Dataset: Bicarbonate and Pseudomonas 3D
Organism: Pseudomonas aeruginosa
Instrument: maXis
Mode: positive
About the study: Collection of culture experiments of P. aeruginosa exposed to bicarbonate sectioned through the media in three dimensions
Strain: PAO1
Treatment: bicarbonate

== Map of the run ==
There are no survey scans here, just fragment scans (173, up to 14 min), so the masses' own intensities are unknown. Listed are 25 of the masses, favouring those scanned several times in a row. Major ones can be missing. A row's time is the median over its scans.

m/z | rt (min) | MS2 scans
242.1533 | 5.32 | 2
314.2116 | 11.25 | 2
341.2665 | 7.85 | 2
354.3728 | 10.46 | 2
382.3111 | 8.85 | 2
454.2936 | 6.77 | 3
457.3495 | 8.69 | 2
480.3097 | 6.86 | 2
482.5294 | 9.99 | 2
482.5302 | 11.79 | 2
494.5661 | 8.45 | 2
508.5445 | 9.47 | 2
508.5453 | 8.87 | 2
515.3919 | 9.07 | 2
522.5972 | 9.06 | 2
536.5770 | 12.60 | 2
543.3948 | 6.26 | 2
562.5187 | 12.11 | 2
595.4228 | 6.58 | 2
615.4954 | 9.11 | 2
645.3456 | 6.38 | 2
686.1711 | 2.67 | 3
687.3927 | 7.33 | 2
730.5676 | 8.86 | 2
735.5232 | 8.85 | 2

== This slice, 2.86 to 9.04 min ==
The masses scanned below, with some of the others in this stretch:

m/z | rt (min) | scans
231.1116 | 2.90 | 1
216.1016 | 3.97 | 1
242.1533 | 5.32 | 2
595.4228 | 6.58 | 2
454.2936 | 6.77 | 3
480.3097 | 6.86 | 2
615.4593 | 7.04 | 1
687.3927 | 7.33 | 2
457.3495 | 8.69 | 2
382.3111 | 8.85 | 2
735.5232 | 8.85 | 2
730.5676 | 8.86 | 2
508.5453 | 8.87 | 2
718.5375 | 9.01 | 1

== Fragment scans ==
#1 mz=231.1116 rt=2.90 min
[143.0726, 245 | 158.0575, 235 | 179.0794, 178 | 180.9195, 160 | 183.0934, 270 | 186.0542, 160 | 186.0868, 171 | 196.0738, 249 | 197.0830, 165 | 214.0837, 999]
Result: Tentative composition C13H15N2O2+. The call may need more than this one scan. Some main peaks are unassigned, so the spectrum may be mixed.

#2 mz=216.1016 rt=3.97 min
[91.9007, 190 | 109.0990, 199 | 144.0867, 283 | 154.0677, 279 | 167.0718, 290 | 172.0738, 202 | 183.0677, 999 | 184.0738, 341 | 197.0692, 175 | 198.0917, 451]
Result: Neutral losses: H2O to 198.0917. No formula scored well. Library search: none.

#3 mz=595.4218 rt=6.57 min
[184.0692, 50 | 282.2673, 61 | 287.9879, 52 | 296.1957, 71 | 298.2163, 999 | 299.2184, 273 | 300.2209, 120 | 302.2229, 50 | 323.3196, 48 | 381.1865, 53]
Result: Tentative composition C40H55N2O2+. This scan alone may not settle the call. (p = 0.74).
Peak formulas, by exact mass:
- m/z 298.2163 C20H28NO+
- m/z 381.1865 C27H25O2+

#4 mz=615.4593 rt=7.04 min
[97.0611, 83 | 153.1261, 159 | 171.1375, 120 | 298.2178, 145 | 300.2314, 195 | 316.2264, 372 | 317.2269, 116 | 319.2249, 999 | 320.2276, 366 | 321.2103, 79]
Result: Formula candidates: C33H63N2O8+, score 0.11. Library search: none.

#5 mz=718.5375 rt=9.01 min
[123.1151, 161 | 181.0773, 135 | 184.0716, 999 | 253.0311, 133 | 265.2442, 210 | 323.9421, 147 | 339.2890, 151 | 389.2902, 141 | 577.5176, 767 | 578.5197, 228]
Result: The ion is C39H77NO8P+.

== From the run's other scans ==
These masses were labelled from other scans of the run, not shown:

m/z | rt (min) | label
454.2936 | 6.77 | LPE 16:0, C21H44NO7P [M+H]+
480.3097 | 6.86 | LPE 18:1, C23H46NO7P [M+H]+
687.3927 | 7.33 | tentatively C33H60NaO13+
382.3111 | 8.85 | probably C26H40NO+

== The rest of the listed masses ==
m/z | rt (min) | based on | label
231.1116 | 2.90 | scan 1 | tentatively C13H15N2O2+ (the spectrum may be mixed)
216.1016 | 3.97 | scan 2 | unlabelled
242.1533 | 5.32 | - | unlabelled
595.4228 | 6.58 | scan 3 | tentatively C40H55N2O2+
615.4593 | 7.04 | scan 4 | unlabelled
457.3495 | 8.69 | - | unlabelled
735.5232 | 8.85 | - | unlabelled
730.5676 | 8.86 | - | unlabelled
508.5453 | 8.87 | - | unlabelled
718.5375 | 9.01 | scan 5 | probably C39H77NO8P+